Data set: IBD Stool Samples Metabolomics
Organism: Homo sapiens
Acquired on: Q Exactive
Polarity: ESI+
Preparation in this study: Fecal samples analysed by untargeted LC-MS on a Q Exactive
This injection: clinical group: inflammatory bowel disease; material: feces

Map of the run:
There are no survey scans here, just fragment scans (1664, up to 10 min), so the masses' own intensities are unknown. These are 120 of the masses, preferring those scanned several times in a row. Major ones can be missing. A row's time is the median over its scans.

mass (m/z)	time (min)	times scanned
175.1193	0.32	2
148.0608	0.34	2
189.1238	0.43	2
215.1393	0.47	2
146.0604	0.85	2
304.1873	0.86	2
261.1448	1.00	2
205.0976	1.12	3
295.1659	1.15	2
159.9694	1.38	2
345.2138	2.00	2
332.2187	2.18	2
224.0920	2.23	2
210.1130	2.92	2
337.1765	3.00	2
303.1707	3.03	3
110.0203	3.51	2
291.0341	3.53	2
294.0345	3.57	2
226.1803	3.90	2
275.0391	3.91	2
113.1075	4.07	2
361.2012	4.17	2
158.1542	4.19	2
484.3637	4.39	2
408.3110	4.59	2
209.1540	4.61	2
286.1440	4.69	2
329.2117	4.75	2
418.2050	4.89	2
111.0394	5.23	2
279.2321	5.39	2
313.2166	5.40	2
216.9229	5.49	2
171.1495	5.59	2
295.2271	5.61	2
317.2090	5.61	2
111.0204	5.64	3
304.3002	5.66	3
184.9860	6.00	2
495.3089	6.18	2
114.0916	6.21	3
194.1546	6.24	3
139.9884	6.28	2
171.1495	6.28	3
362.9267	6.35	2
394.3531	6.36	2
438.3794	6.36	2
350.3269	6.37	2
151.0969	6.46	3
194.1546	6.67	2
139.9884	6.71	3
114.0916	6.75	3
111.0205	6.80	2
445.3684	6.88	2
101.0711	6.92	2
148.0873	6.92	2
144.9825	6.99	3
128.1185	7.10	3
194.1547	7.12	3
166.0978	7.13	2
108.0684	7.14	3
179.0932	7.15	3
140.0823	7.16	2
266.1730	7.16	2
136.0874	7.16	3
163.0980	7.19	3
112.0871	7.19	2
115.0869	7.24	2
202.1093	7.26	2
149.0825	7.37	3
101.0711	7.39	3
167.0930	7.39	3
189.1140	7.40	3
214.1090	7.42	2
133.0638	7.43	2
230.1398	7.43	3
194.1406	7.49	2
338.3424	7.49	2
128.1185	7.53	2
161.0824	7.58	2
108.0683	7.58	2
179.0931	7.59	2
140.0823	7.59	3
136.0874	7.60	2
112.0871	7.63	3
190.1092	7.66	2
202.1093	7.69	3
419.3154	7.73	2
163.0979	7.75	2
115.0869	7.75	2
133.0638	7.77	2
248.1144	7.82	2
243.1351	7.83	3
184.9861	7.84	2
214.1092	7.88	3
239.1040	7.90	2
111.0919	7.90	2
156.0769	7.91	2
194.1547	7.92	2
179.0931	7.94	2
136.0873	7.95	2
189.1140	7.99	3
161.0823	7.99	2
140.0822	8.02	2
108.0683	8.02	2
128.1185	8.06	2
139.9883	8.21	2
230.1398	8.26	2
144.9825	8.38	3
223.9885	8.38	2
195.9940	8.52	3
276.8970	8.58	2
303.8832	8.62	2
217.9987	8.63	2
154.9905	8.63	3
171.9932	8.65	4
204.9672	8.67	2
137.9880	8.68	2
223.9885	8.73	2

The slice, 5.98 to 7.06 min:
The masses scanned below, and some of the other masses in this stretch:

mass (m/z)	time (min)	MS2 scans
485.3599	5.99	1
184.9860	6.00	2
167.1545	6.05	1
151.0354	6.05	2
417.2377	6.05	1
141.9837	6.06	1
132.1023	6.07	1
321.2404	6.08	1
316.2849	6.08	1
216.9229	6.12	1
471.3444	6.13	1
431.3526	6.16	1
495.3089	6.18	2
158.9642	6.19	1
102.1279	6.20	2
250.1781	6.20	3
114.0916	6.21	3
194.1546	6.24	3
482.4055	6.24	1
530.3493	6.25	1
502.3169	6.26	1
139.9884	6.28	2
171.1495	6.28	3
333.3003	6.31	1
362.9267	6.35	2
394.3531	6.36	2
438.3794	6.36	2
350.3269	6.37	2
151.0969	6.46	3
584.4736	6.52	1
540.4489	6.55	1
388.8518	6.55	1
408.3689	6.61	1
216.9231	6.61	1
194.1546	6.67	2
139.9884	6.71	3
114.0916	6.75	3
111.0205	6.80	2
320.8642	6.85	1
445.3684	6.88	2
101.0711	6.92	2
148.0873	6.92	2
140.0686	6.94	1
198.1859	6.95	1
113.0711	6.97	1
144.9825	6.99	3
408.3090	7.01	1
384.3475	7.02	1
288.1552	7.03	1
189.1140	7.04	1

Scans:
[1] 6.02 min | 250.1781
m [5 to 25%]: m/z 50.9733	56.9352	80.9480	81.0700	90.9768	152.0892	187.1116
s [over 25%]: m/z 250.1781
The ion is C13H25NNaO2+. This ion alone may not settle the call.

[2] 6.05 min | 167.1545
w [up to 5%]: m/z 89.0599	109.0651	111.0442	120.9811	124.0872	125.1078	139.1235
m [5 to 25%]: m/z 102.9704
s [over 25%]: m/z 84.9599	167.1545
Precursor loses C3H6 to 125.1078. Best ion formula, uncertain: C10H19N2+. The call may need more than this one scan.

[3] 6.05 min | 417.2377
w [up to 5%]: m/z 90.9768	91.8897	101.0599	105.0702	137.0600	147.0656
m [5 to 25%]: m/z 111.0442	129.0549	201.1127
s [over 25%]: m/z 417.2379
Best ion formula, uncertain: C19H39NaO6P+. This ion alone may not settle the call.

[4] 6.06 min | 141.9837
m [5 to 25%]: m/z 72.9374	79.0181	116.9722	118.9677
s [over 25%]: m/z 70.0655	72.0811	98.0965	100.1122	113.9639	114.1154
Low-mass fragments fit 79.0181 C5H3O+. Formula: undetermined. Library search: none.

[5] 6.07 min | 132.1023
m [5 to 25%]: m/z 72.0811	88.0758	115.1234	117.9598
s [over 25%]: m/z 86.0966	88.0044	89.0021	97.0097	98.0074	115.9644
Precursor loses CH2O2 to 86.0966, C2H4O2 to 72.0811. C6H14NO2+; most likely C6H13NO2 as [M+H]+. No structure assigned. Some main peaks are unassigned, so the spectrum may be mixed.

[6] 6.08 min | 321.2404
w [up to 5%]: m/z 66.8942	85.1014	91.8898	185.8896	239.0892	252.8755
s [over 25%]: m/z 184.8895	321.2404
The ion is C18H34NaO3+. This ion alone may not settle the call.

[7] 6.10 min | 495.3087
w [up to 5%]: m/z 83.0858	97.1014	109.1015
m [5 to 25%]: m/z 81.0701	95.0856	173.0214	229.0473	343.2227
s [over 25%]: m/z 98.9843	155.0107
C24H48O8P+; most likely C24H47O8P as [M+H]+. No structure assigned.

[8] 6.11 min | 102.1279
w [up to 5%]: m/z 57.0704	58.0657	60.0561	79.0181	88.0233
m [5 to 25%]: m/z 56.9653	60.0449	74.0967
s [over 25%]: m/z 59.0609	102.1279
Precursor loses C2H4 to 74.0967, C2H7N to 57.0704. Peaks explained: 74.0967 C4H12N+, 58.0657 C3H8N+. The ion is C6H16N+.

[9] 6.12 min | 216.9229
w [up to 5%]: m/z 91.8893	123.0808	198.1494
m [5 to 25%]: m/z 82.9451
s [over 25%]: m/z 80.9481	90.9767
Probably not a sample metabolite as such: salt cluster ion, C2O2ClF3Na3+.

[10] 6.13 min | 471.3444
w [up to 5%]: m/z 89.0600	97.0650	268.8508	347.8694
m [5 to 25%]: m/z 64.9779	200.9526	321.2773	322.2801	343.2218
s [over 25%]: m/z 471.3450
Best ion formula, uncertain: C28H48NaO4+. This ion alone may not settle the call.

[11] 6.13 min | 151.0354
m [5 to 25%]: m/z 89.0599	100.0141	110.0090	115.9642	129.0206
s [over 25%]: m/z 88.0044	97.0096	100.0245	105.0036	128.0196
Probably not a sample metabolite as such: magnesium adduct ion, MgC5H7N2O2+. This scan alone may not settle the call.

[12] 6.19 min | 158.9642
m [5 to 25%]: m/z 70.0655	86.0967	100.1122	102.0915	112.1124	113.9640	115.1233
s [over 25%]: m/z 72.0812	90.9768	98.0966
Formula: undetermined. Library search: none.

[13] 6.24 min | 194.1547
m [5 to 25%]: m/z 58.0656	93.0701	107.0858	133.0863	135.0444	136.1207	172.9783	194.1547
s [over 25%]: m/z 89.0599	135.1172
Best ion formula, uncertain: C12H20NO+. The call may need more than this one scan.

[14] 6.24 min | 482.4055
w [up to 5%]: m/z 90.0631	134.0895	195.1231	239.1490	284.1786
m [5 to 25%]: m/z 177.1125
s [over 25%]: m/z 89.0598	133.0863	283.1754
C25H56NO7+; most likely C25H52O7 as [M+NH4]+. No structure assigned.
Candidates for C25H52O7 [M+NH4]+, with the chance of each: CCCCCCCCCCCCCOCCOCCOCCOCCOCCOCCO: 0.27; CCCCCCCCCCCC(C)OCCOCCOCCOCCOCCOCCO (in silico): 0.08; not listed: 0.65

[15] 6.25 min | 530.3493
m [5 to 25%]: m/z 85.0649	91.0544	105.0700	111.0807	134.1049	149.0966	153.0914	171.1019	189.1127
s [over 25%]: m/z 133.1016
Assigned ions: 189.1127 C9H17O4+, 149.0966 C10H13O+, 133.1016 C10H13+. C31H48NO6+; most likely C31H44O6 as [M+NH4]+. No structure assigned.

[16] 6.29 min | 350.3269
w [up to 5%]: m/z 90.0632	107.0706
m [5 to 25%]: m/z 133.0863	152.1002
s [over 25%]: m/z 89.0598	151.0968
[M+NH4]+ of C19H40O4; a weak lead is 2-[2-(2-tridecoxyethoxy)ethoxy]ethanol, CCCCCCCCCCCCCOCCOCCOCCO or something close to it. Likely class: Organooxygen compounds.

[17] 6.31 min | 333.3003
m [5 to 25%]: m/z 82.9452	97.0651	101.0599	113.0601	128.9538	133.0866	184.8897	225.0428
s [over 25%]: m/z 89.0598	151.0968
Comes out with scan 16, and the two masses fit one molecule, C19H40O4, as [M+NH4]+ there and [M+H]+ here. Fragments: 151.0968 C6H15O4+, 113.0601 C6H9O2+, 101.0599 C5H9O2+, 97.0651 C6H9O+. [M+H]+ of C19H40O4; a weak lead is 2-[2-(2-tridecoxyethoxy)ethoxy]ethanol, CCCCCCCCCCCCCOCCOCCOCCO or something close to it.

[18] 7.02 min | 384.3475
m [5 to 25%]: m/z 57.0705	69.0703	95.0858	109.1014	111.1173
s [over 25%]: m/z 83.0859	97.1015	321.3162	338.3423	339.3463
Fragments: 338.3423 C22H44NO+, 97.1015 C7H13+, 83.0859 C6H11+. C23H46NO3+; most likely C23H45NO3 as [M+H]+. No structure assigned.

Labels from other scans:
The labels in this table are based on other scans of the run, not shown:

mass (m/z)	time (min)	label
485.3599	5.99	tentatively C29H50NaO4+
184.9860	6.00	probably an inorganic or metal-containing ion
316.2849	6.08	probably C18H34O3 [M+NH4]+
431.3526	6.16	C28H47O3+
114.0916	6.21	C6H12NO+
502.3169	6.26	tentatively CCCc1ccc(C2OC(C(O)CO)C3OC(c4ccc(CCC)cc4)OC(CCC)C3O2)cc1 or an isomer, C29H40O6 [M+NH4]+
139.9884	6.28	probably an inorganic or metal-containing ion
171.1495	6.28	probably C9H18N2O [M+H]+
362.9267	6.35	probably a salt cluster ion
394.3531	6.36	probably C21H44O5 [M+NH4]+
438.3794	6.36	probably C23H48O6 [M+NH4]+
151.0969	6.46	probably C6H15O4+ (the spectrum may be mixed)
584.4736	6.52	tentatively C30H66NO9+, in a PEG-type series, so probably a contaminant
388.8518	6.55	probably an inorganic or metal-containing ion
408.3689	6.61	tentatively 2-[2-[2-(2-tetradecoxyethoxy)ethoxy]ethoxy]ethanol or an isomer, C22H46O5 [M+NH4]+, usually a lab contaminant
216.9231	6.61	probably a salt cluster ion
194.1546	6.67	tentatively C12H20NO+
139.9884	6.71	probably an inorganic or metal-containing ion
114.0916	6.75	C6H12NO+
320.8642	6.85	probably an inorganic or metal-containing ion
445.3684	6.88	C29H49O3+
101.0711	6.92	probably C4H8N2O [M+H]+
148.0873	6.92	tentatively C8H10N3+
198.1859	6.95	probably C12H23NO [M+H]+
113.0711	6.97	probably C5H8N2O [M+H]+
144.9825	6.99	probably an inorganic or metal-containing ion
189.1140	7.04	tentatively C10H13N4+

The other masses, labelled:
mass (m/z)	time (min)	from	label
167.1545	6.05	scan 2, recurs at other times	tentatively C10H19N2+ (perhaps background, or a peak's tail)
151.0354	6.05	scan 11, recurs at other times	probably a magnesium adduct ion (perhaps background, or a peak's tail)
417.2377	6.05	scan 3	tentatively C19H39NaO6P+
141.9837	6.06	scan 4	unassigned
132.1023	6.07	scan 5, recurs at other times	probably C6H13NO2 [M+H]+ (the spectrum may be mixed) (perhaps background, or a peak's tail)
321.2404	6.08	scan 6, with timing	probably [M+Na]+ of the molecule that gives 316.2849 (C18H34O3)
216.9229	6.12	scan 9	probably a salt cluster ion
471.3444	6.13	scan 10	tentatively C28H48NaO4+
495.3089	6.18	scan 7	probably C24H47O8P [M+H]+
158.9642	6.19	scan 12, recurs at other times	unassigned (perhaps background, or a peak's tail)
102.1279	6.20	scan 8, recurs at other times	probably C6H16N+ (perhaps background, or a peak's tail)
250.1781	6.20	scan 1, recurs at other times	probably C13H25NNaO2+ (perhaps background, or a peak's tail)
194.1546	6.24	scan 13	tentatively C12H20NO+
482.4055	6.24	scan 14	probably C25H52O7 [M+NH4]+
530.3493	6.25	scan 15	probably C31H44O6 [M+NH4]+
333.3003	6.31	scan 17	tentatively 2-[2-(2-tridecoxyethoxy)ethoxy]ethanol or an isomer, C19H40O4 [M+H]+, usually a lab contaminant
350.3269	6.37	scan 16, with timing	probably [M+NH4]+ of the molecule that gives 333.3003 (tentatively 2-[2-(2-tridecoxyethoxy)ethoxy]ethanol or an isomer), usually a lab contaminant
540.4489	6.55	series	probably a PEG-type polymer or detergent, one of a series with steps of C2H4O
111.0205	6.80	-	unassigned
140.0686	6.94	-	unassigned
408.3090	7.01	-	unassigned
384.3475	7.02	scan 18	probably C23H45NO3 [M+H]+
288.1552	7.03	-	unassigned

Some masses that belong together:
- At 6.08 min, 2 masses probably come from one molecule, C18H34O3: 316.2849 [M+NH4]+ and 321.2404 [M+Na]+.
- At 6.31 min, 2 masses probably come from one molecule, tentatively 2-[2-(2-tridecoxyethoxy)ethoxy]ethanol or an isomer (C19H40O4), usually a lab contaminant: 333.3003 [M+H]+ and 350.3269 [M+NH4]+.